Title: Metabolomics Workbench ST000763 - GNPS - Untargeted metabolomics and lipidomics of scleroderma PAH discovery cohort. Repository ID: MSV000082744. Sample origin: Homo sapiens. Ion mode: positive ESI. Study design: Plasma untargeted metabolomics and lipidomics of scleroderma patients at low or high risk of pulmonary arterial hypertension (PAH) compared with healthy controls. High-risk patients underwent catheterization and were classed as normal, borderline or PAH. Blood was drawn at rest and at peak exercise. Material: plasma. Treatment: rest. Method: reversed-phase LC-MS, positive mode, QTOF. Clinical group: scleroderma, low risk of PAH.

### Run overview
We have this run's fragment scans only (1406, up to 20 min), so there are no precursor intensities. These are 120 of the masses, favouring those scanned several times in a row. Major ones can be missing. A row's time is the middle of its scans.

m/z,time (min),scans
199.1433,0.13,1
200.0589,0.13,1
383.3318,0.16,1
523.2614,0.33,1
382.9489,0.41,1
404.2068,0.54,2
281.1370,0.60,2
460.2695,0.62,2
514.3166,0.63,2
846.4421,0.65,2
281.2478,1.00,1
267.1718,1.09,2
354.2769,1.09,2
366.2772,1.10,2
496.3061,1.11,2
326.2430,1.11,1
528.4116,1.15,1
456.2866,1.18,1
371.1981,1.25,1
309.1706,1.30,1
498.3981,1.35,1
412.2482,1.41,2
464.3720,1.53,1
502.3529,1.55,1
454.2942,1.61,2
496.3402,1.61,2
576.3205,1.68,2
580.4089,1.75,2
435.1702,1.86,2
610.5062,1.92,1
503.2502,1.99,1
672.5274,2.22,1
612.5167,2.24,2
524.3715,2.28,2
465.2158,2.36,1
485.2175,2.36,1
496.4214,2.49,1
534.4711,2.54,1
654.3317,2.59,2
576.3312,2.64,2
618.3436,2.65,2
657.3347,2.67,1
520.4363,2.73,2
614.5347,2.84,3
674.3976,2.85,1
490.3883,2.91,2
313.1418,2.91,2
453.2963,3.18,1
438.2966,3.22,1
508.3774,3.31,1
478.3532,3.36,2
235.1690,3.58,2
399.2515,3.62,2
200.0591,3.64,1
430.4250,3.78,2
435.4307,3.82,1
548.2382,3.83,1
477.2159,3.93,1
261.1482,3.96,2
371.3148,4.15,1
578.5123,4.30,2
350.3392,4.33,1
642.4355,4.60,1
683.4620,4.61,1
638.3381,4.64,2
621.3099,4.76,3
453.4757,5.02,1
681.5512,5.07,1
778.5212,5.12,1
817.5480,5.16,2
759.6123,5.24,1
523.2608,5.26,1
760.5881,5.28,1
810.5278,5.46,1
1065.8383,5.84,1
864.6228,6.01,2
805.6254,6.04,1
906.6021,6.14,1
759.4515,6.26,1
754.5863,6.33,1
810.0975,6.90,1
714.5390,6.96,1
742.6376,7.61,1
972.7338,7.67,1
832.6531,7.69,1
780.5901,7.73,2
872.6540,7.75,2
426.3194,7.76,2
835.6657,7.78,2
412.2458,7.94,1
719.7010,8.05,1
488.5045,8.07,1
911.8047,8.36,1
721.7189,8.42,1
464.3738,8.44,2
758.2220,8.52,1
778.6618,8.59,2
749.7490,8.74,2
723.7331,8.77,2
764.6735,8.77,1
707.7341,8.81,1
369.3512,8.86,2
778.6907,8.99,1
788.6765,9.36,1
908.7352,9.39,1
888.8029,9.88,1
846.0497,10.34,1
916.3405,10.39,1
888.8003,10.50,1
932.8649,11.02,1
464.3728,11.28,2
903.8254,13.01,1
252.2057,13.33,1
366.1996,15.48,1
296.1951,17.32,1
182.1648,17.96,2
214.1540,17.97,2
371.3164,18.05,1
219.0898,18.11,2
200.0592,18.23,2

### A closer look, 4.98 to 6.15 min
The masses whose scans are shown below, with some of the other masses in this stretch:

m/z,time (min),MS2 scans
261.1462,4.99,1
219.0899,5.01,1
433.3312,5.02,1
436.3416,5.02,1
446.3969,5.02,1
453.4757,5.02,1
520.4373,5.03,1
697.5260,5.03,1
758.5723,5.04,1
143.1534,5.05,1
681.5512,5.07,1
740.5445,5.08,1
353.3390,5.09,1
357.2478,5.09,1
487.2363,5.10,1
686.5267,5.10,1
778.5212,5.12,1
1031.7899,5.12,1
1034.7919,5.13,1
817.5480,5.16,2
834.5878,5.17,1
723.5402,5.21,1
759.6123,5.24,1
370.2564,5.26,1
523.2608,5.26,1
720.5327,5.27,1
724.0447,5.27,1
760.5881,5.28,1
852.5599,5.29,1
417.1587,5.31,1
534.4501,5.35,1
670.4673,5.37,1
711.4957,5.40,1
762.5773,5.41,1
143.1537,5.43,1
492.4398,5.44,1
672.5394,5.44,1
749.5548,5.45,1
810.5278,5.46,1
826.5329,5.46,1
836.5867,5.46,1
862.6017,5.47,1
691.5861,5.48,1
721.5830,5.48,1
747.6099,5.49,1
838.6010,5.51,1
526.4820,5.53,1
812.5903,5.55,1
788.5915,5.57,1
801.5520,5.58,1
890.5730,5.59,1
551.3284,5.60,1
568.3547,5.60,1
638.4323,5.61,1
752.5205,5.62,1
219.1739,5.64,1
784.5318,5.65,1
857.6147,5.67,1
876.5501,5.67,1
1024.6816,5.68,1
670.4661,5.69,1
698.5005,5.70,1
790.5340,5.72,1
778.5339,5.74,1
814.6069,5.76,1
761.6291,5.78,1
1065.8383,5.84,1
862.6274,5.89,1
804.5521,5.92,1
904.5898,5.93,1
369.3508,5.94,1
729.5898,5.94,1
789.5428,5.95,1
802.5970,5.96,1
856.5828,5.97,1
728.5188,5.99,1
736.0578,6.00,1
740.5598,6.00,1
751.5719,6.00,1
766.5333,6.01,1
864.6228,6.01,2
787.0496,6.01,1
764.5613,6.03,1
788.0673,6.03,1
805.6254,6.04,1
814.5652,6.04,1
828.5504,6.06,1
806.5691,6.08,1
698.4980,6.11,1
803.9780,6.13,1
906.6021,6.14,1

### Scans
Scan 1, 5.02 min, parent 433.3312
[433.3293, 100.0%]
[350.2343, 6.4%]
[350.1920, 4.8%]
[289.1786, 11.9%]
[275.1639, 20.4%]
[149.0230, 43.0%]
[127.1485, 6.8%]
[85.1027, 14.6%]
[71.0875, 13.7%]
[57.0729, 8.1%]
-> C27H45O4+; most likely C27H44O4 as [M+H]+. No structure assigned. Confidence 0.92. Class: Benzene and substituted derivatives. A better scan would help confirm this.
Ranked candidates for C27H44O4 [M+H]+:
2-O-decyl 1-O-nonyl benzene-1,2-dicarboxylate, CCCCCCCCCCOC(=O)c1ccccc1C(=O)OCCCCCCCCC (7%)
C=CC(C)(C)OC(=O)C(C)C1CCC2C3C(O)CC4CC(O)CCC4(C)C3CCC12C (4%)
something else (89%)
Peak formulas, by exact mass:
433.3293 = C27H45O4+ (precursor)
289.1786 = C18H25O3+
275.1639 = C17H23O3+
149.0230 = C8H5O3+
127.1485 = C9H19+

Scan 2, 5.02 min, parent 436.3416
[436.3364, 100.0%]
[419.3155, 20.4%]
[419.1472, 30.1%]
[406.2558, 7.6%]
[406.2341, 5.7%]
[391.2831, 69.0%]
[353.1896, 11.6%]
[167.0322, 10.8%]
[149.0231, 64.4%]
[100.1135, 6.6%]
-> Neutral losses: NH3 to 419.3155, C2H7N to 391.2831.

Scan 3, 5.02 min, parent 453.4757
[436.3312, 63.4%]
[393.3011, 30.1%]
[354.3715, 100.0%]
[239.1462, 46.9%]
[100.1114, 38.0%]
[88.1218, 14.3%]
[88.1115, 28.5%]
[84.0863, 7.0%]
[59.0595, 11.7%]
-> By mass alone: 100.1114 C6H14N+, 88.1115 C5H14N+, 59.0595 C2H7N2+.

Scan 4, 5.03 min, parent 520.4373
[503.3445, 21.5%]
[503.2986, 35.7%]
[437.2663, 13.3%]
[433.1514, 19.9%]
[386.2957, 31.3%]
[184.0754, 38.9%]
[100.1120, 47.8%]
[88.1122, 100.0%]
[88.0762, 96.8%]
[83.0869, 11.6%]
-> Ranked ion formulas (unconfirmed): C32H58NO4+, score 0.63. Assuming C32H58NO4+: fragments: 184.0754 C12H10NO+, 100.1120 C6H14N+, 88.1122 C5H14N+, 88.0762 C4H10NO+.

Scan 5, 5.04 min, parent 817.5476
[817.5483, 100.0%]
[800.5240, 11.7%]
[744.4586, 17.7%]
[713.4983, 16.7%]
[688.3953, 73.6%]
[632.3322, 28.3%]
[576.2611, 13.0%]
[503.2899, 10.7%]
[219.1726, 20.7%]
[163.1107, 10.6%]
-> Neutral losses: NH3 to 800.5240.

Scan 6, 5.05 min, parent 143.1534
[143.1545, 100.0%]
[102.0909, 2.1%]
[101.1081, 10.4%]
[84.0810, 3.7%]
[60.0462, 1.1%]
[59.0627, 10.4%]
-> C8H19N2+; most likely C8H18N2 as [M+H]+. No structure assigned. Confidence 0.87. Class: Organonitrogen compounds.
Ranked candidates for C8H18N2 [M+H]+:
N,N'-di(propan-2-yl)ethene-1,2-diamine, CC(C)NC=CNC(C)C (6%)
N,N'-di(propan-2-yl)ethanimidamide, CC(=NC(C)C)NC(C)C (6%)
something else (88%)
Peak formulas, by exact mass:
143.1545 = C8H19N2+ (precursor)
101.1081 = C5H13N2+ (C3H6 lost)
84.0810 = C5H10N+ (C3H9N lost)

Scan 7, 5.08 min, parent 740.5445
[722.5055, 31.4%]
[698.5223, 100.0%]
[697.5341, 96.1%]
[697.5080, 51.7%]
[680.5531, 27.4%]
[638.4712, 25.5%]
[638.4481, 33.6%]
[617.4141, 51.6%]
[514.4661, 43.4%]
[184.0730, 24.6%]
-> Not annotated.

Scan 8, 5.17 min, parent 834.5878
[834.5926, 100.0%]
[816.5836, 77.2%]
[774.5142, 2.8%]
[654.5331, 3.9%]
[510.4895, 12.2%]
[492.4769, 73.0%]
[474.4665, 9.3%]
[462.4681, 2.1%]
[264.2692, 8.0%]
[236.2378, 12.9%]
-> Tentatively the lipid Hex2Cer 32:1;O2 (C44H83NO13, [M+H]+). Confidence 0.57.
Peak formulas, by exact mass:
834.5926 = C44H84NO13+ (precursor)
816.5836 = C44H82NO12+ (H2O lost)
654.5331 = C38H72NO7+
510.4895 = C32H64NO3+
492.4769 = C32H62NO2+
474.4665 = C32H60NO+
264.2692 = C18H34N+
236.2378 = C16H30N+

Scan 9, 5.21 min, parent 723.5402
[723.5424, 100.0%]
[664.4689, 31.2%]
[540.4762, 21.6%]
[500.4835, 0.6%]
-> Tentatively the lipid SM 34:2;O2 (C39H77N2O6P, [M+Na]+). Confidence 0.56.
Peak formulas, by exact mass:
723.5424 = C39H77N2NaO6P+ (precursor)
664.4689 = C36H68NNaO6P+ (C3H9N lost)

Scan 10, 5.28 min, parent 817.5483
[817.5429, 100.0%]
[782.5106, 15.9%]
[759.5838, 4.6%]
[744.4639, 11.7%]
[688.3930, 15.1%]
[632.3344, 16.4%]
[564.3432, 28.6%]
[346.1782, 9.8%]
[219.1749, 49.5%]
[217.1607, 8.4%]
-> C48H73N4O7+; most likely C48H69N3O7 as [M+NH4]+. No structure assigned. Confidence 0.73. Class: Benzene and substituted derivatives.
Ranked candidates for C48H69N3O7 [M+NH4]+:
CC(C)(C)c1cc(Cn2c(=O)n(Cc3cc(C(C)(C)C)c(O)c(C(C)(C)C)c3)c(=O)n(C(O)c3cc(C(C)(C)C)c(O)c(C(C)(C)C)c3)c2=O)cc(C(C)(C)C)c1O (in silico) (12%)
CC(C)(C)c1cc(Cn2c(=O)n(Cc3cc(C(C)(C)C)c(O)c(C(C)(C)C)c3)c(=O)n(Cc3cc(C(C)(C)C)c(O)c(C(C)(C)CO)c3)c2=O)cc(C(C)(C)C)c1O (in silico) (4%)
something else (84%)
Peak formulas, by exact mass:
817.5429 = C48H73N4O7+ (precursor)
782.5106 = C48H68N3O6+ (H2O + NH3 lost)
744.4639 = C44H62N3O7+ (C4H11N lost)
688.3930 = C40H54N3O7+
632.3344 = C36H46N3O7+
564.3432 = C33H46N3O5+
219.1749 = C15H23O+

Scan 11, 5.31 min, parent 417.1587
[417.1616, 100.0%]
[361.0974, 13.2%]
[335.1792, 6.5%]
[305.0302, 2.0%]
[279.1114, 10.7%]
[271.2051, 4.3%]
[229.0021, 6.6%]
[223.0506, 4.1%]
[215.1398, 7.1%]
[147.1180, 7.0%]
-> Tentatively CC(C)(C)c1ccc(OP2OCC3(COP(O)OC3)CO2)c(C(C)(C)C)c1 or a related isomer (C19H30O6P2, [M+H]+). Confidence 0.53. Class: Benzene and substituted derivatives.
Ranked candidates for C19H30O6P2 [M+H]+:
CC(C)(C)c1ccc(OP2OCC3(COP(O)OC3)CO2)c(C(C)(C)C)c1 (46%)
something else (54%)
Peak formulas, by exact mass:
417.1616 = C19H31O6P2+ (precursor)
361.0974 = C15H23O6P2+ (C4H8 lost)
335.1792 = C19H28O3P+ (H3O3P lost)
279.1114 = C8H25O6P2+
229.0021 = C5H11O6P2+
147.1180 = C11H15+

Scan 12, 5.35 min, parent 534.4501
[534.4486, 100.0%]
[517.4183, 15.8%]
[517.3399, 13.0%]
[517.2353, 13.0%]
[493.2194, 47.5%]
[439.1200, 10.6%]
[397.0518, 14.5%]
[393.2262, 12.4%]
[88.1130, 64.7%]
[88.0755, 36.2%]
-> By mass alone: 88.1130 C5H14N+, 88.0755 C4H10NO+.

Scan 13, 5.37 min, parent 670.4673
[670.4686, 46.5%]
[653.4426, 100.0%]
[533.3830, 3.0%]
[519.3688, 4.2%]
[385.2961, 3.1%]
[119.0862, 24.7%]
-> C40H64NO7+; most likely C40H60O7 as [M+NH4]+. No structure assigned. Confidence 0.79.
Peak formulas, by exact mass:
670.4686 = C40H64NO7+ (precursor)
653.4426 = C40H61O7+ (NH3 lost)
519.3688 = C31H51O6+
119.0862 = C9H11+

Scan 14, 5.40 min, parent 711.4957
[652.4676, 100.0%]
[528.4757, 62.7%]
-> Ion formula probably C42H67N2O7+. Another ion of the same compound would help confirm this. Confidence 0.80.
Peak formulas, by exact mass:
652.4676 = C41H64O6+•

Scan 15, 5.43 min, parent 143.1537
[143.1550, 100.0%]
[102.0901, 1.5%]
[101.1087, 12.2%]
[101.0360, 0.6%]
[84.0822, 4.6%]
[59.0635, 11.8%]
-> Ion formula probably C8H19N2+. This spectrum alone may not be enough to confirm it.

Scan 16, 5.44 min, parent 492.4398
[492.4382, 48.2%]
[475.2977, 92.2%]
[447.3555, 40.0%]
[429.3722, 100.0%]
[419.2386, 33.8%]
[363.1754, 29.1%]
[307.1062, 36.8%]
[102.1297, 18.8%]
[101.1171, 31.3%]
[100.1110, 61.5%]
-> Ion formula probably C31H58NO3+. A better scan would help confirm this.

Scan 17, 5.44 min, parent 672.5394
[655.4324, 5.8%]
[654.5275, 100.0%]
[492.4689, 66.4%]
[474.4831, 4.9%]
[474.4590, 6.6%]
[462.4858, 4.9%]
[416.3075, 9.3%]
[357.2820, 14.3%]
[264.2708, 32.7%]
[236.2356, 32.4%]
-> [M+H]+ of HexCer 32:1;O2, C38H73NO8 (rule-based lipid annotation).
Peak formulas, by exact mass:
654.5275 = C38H72NO7+ (H2O lost)
492.4689 = C36H60+•
264.2708 = C18H34N+

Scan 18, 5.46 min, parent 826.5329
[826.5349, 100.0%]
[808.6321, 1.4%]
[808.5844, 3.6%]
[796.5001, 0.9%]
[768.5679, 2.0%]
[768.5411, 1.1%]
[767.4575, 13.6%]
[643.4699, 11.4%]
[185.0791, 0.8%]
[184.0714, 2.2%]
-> Composition C46H78NNaO8P+; not identified further.

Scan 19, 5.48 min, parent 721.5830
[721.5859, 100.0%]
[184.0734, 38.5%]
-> C39H82N2O7P+; most likely C39H81N2O7P as [M+H]+. No structure assigned. Confidence 0.85.
Peak formulas, by exact mass:
721.5859 = C39H82N2O7P+ (precursor)
184.0734 = C5H15NO4P+

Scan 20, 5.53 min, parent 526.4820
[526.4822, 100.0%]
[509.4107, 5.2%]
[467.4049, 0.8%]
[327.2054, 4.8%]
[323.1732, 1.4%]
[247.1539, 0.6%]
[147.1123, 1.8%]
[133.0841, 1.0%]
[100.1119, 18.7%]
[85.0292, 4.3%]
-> Composition C32H64NO4+; not identified further. A better scan would help confirm this. Confidence 0.90.
Peak formulas, by exact mass:
526.4822 = C32H64NO4+ (precursor)
100.1119 = C6H14N+
85.0292 = C4H5O2+

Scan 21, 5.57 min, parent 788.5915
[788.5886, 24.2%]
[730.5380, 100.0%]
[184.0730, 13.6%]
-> Ion formula probably C42H83N3O8P+. Confidence 0.58.
Ranked candidates for C42H82N3O8P [M+H]+:
CCCCCCCCCCCCCCCC(=O)OCC(COP(=O)([O-])OCC[N+](C)(C)C)OC(=O)CCCCCCCCCCCCC1(CCCC)N=N1 (14%)
CCCCCCCCCCCCCCCCCC(=O)OCC(COP(=O)([O-])OCC[N+](C)(C)C)OC(=O)CCCCCCCCCCC1(CCCC)N=N1 (5%)
CCCCCCCCCCCCCCCCCC(=O)OCC(COP(=O)([O-])OCC[N+](C)(C)C)OC(=O)CCCCC1(CCCCCCCCCC)N=N1 (3%)
something else (78%)
Peak formulas, by exact mass:
788.5886 = C42H83N3O8P+ (precursor)
730.5380 = C40H77NO8P+ (C2H6N2 lost)

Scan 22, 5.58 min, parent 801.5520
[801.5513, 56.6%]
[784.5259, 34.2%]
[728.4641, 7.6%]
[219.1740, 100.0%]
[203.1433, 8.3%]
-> Tentatively Irganox 3114, CC(C)(C)c1cc(Cn2c(=O)n(Cc3cc(C(C)(C)C)c(O)c(C(C)(C)C)c3)c(=O)n(Cc3cc(C(C)(C)C)c(O)c(C(C)(C)C)c3)c2=O)cc(C(C)(C)C)c1O (C48H69N3O6, [M+NH4]+). Confidence 0.66. Class: Benzene and substituted derivatives.
Ranked candidates for C48H69N3O6 [M+NH4]+:
Irganox 3114, CC(C)(C)c1cc(Cn2c(=O)n(Cc3cc(C(C)(C)C)c(O)c(C(C)(C)C)c3)c(=O)n(Cc3cc(C(C)(C)C)c(O)c(C(C)(C)C)c3)c2=O)cc(C(C)(C)C)c1O (66%)
something else (34%)
Peak formulas, by exact mass:
801.5513 = C48H73N4O6+ (precursor)
784.5259 = C48H70N3O6+ (NH3 lost)
728.4641 = C44H62N3O6+ (C4H11N lost)
219.1740 = C15H23O+
203.1433 = C14H19O+

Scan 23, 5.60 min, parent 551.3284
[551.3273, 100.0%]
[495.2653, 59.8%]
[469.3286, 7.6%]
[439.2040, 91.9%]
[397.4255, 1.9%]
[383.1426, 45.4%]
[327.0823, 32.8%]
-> Tentatively bis(2,4-ditert-butylphenyl) phenyl phosphate, CC(C)(C)c1ccc(OP(=O)(Oc2ccccc2)Oc2ccc(C(C)(C)C)cc2C(C)(C)C)c(C(C)(C)C)c1 (C34H47O4P, [M+H]+). Confidence 0.55. Class: Organic phosphoric acids and derivatives.
Ranked candidates for C34H47O4P [M+H]+:
bis(2,4-ditert-butylphenyl) phenyl phosphate, CC(C)(C)c1ccc(OP(=O)(Oc2ccccc2)Oc2ccc(C(C)(C)C)cc2C(C)(C)C)c(C(C)(C)C)c1 (55%)
something else (45%)
Peak formulas, by exact mass:
551.3273 = C34H48O4P+ (precursor)
495.2653 = C30H40O4P+ (C4H8 lost)
439.2040 = C26H32O4P+
383.1426 = C22H24O4P+

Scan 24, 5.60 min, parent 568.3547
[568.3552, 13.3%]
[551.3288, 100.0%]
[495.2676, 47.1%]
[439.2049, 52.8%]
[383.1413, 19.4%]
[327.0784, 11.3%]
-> Appears at about the same time as scan 23, and together they fit one molecule, C34H47O4P, as [M+H]+ there and [M+NH4]+ here. So this ion is probably C34H51NO4P+.
Ranked candidates for C34H47O4P [M+NH4]+:
bis(2,4-ditert-butylphenyl) phenyl phosphate, CC(C)(C)c1ccc(OP(=O)(Oc2ccccc2)Oc2ccc(C(C)(C)C)cc2C(C)(C)C)c(C(C)(C)C)c1 (22%)
CC(C)(C)c1ccc(OP(=O)(Oc2ccc(C(C)(C)C)cc2)Oc2ccc(C(C)(C)C)cc2C(C)(C)C)cc1 (in silico) (12%)
something else (66%)
Peak formulas, by exact mass:
568.3552 = C34H51NO4P+ (precursor)
551.3288 = C34H48O4P+ (NH3 lost)
495.2676 = C30H40O4P+ (C4H11N lost)
439.2049 = C26H32O4P+
383.1413 = C22H24O4P+
327.0784 = C18H16O4P+

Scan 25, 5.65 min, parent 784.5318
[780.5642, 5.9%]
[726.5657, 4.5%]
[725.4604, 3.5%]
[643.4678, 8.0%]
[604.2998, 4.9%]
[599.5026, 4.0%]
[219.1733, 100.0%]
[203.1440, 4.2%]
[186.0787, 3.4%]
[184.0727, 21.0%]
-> C48H70N3O6+; most likely C48H69N3O6 as [M+H]+. No structure assigned. Confidence 0.72.
Peak formulas, by exact mass:
643.4678 = C38H63N2O6+
203.1440 = C14H19O+

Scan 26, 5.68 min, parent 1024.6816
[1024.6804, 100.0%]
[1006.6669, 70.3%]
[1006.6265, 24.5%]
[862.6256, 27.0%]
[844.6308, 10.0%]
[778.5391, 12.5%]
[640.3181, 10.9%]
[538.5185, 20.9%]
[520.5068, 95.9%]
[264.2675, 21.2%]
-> Ion formula probably C52H98NO18+.

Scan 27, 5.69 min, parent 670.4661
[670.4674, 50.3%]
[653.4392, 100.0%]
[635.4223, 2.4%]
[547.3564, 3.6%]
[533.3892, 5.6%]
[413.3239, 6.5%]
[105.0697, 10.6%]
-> Tentatively CCCCCCCCCCCCCCCCCC(=O)OCC(O)C1OC(c2ccc(C)cc2)OC2COC(c3ccc(C)cc3)OC21 or a related isomer (C40H60O7, [M+NH4]+). Confidence 0.59.
Peak formulas, by exact mass:
670.4674 = C40H64NO7+ (precursor)
653.4392 = C40H61O7+ (NH3 lost)
413.3239 = C24H45O5+
105.0697 = C8H9+

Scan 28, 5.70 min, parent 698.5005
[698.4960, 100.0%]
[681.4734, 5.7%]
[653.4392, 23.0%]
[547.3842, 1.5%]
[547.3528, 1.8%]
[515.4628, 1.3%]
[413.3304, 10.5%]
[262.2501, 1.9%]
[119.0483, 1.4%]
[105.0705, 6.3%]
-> Neutral losses: NH3 to 681.4734. Ranked ion formulas (unconfirmed): C42H68NO7+, score 0.66. Assuming C42H68NO7+: assigned product ions: 681.4734 C42H65O7+, 653.4392 C40H61O7+, 515.4628 C38H59+, 119.0483 C8H7O+, 105.0705 C8H9+.

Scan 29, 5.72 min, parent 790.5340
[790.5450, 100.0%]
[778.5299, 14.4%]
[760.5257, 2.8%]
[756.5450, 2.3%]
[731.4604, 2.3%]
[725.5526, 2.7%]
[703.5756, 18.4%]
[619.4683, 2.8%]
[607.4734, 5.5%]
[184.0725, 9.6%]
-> Neutral losses: CH2O to 760.5257, H2S to 756.5450, C3H9N to 731.4604.

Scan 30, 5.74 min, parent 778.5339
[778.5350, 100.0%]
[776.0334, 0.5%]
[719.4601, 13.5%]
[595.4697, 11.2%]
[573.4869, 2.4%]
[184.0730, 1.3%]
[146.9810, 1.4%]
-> Ion formula probably C42H78NNaO8P+. Confidence 0.51. Class: Glycerophospholipids.
Peak formulas, by exact mass:
778.5350 = C42H78NNaO8P+ (precursor)
719.4601 = C39H69NaO8P+ (C3H9N lost)
146.9810 = C2H5NaO4P+

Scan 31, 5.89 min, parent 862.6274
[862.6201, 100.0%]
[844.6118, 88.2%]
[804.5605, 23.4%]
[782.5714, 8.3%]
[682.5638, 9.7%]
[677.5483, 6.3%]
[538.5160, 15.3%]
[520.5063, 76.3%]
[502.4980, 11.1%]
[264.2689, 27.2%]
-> Tentatively the lipid Hex2Cer 34:1;O2 (C46H87NO13, [M+H]+). Confidence 0.65.
Peak formulas, by exact mass:
862.6201 = C46H88NO13+ (precursor)
844.6118 = C46H86NO12+ (H2O lost)
804.5605 = C43H80O13+•
682.5638 = C40H76NO7+
520.5063 = C34H66NO2+
502.4980 = C34H64NO+
264.2689 = C18H34N+

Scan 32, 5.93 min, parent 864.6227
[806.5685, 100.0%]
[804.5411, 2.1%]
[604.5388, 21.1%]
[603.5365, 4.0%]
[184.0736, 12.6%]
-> Tentatively the lipid Hex2Cer 34:1;O2 (C46H87NO13, [M+H]+). The selected precursor is its M+2 isotope peak. Confidence 0.57.

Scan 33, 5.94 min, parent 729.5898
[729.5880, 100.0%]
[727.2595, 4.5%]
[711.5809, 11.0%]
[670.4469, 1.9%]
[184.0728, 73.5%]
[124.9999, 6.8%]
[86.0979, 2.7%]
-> Fragments are those of a sphingomyelin. Mass fits SM 36:2;O2, C41H81N2O6P, as [M+H]+.
Peak formulas, by exact mass:
729.5880 = C41H82N2O6P+ (precursor)
711.5809 = C41H80N2O5P+ (H2O lost)
184.0728 = C5H15NO4P+
124.9999 = C2H6O4P+

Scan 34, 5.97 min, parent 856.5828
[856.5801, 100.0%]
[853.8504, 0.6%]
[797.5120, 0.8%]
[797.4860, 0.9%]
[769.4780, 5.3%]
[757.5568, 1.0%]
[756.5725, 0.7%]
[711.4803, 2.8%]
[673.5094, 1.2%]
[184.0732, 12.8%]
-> Ion formula probably C50H83NO8P+. Confidence 0.51.
Peak formulas, by exact mass:
856.5801 = C50H83NO8P+ (precursor)
797.5120 = C47H74O8P+ (C3H9N lost)
769.4780 = C45H70O8P+ (C5H13N lost)
757.5568 = C46H78O6P+ (C4H5NO2 lost)
756.5725 = C46H79NO5P+
184.0732 = C5H15NO4P+

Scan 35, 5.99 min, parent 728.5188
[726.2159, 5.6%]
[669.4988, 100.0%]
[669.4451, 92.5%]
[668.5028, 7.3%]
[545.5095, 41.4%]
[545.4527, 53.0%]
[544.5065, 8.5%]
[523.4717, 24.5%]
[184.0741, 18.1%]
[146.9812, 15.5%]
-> Ion formula probably C38H76NNaO8P+. Confidence 0.73. Class: Glycerophospholipids. A better scan would help confirm this.
Peak formulas, by exact mass:
669.4451 = C35H67NaO8P+ (C3H9N lost)
146.9812 = C2H5NaO4P+

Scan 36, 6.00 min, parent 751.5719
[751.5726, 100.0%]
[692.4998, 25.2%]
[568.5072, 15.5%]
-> Comes out with scan 33, and together they fit one molecule, C41H81N2O6P, as [M+H]+ there and [M+Na]+ here. [M+Na]+ of SM 36:2;O2, C41H81N2O6P. Confidence 0.96.
Peak formulas, by exact mass:
751.5726 = C41H81N2NaO6P+ (precursor)
692.4998 = C38H72NNaO6P+ (C3H9N lost)

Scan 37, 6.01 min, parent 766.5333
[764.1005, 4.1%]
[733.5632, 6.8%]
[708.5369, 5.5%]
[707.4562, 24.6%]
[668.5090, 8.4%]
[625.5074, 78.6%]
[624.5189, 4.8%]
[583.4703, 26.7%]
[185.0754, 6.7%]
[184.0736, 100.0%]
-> Ion formula probably C41H78NNaO8P+. Confidence 0.86. Class: Glycerophospholipids. A better scan would help confirm this.

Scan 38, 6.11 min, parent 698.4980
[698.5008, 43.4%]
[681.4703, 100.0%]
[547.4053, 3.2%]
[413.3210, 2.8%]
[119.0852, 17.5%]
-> Ion formula probably C42H68NO7+. Confidence 0.58.
Ranked candidates for C42H64O7 [M+NH4]+:
CCCCCCCCCCCCCCCCCC(=O)OCC(O)C1OC(c2ccc(C)c(C)c2)OC2COC(c3ccc(C)c(C)c3)OC21 (14%)
something else (86%)
Peak formulas, by exact mass:
698.5008 = C42H68NO7+ (precursor)
681.4703 = C42H65O7+ (NH3 lost)
119.0852 = C9H11+

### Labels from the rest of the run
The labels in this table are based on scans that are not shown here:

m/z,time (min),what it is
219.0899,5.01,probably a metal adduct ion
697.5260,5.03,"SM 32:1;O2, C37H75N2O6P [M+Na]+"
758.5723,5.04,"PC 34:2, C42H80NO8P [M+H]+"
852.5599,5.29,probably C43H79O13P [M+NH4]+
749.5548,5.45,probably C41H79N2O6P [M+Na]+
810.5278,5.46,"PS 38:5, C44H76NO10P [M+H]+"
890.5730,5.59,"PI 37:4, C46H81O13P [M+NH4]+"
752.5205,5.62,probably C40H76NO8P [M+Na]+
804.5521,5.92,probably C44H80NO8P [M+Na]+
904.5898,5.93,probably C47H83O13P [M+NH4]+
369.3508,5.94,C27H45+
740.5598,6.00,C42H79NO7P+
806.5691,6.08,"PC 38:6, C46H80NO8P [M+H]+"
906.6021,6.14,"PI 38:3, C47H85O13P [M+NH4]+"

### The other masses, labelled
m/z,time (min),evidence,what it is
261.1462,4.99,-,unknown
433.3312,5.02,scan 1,probably C27H44O4 [M+H]+
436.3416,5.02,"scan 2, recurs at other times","unknown (perhaps background, or a peak's tail)"
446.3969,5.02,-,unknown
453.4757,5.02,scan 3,unknown
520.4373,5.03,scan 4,unknown
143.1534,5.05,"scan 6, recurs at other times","probably C8H18N2 [M+H]+ (perhaps background, or a peak's tail)"
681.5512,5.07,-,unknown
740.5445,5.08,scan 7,unknown
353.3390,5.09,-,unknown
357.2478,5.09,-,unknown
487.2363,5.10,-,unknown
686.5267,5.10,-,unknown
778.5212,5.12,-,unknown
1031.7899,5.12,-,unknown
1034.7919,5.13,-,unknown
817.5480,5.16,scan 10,probably C48H69N3O7 [M+NH4]+
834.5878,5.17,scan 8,"tentatively Hex2Cer 32:1;O2, C44H83NO13 [M+H]+"
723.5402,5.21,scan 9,"tentatively SM 34:2;O2, C39H77N2O6P [M+Na]+"
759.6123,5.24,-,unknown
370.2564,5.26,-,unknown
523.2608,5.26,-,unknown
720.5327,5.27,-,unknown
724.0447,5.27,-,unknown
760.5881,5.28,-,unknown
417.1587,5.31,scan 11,"tentatively CC(C)(C)c1ccc(OP2OCC3(COP(O)OC3)CO2)c(C(C)(C)C)c1 or an isomer, C19H30O6P2 [M+H]+, usually a lab contaminant"
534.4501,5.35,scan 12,unknown
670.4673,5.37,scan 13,probably C40H60O7 [M+NH4]+
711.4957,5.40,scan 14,tentatively C42H67N2O7+
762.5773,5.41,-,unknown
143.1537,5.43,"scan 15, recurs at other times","tentatively C8H19N2+ (perhaps background, or a peak's tail)"
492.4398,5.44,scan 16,tentatively C31H58NO3+
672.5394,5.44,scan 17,"HexCer 32:1;O2, C38H73NO8 [M+H]+"
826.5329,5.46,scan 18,probably C46H78NNaO8P+
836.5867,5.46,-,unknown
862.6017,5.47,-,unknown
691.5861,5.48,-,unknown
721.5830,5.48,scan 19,probably C39H81N2O7P [M+H]+
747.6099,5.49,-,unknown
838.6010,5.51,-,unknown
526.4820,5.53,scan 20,probably C32H64NO4+
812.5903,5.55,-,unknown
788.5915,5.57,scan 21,tentatively C42H83N3O8P+
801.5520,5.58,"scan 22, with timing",probably [M+NH4]+ of the molecule that gives 784.5318 (C48H69N3O6)
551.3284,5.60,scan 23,"tentatively bis(2,4-ditert-butylphenyl) phenyl phosphate, C34H47O4P [M+H]+, usually a lab contaminant"
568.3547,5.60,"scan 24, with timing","probably [M+NH4]+ of the molecule that gives 551.3284 (tentatively bis(2,4-ditert-butylphenyl) phenyl phosphate), usually a lab contaminant"
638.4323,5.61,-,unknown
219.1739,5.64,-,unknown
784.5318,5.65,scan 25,probably C48H69N3O6 [M+H]+
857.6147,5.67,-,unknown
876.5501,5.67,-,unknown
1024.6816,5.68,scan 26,tentatively C52H98NO18+
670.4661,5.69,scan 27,"tentatively CCCCCCCCCCCCCCCCCC(=O)OCC(O)C1OC(c2ccc(C)cc2)OC2COC(c3ccc(C)cc3)OC21 or an isomer, C40H60O7 [M+NH4]+, usually a lab contaminant"
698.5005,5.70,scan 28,unknown
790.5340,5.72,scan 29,unknown
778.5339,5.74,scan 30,tentatively C42H78NNaO8P+
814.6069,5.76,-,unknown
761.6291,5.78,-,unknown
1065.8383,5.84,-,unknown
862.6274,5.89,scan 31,"tentatively Hex2Cer 34:1;O2, C46H87NO13 [M+H]+"
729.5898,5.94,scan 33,"SM 36:2;O2, C41H81N2O6P [M+H]+"
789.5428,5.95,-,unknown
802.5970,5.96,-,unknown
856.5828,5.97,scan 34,tentatively C50H83NO8P+
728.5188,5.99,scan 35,tentatively C38H76NNaO8P+
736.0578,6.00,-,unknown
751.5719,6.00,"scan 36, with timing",probably [M+Na]+ of the molecule that gives 729.5898 (SM 36:2;O2)
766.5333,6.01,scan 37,tentatively C41H78NNaO8P+
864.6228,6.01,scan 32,perhaps an isotope peak of C46H88NO13+
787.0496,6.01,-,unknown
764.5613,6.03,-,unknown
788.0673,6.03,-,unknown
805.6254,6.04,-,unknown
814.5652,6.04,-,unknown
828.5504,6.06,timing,probably [M+Na]+ of the molecule that gives 806.5691 (PC 38:6)
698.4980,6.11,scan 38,tentatively C42H68NO7+
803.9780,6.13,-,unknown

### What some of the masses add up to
- At 5.60 min, 2 masses probably come from one molecule, tentatively bis(2,4-ditert-butylphenyl) phenyl phosphate (C34H47O4P), usually a lab contaminant: 551.3284 [M+H]+ and 568.3547 [M+NH4]+.
- At 5.65 min, 2 masses probably come from one molecule, C48H69N3O6: 784.5318 [M+H]+ and 801.5520 [M+NH4]+.
- At 5.94 min, 2 masses probably come from one molecule, SM 36:2;O2 (C41H81N2O6P): 729.5898 [M+H]+ and 751.5719 [M+Na]+.
- At 6.08 min, 2 masses probably come from one molecule, PC 38:6 (C46H80NO8P): 806.5691 [M+H]+ and 828.5504 [M+Na]+.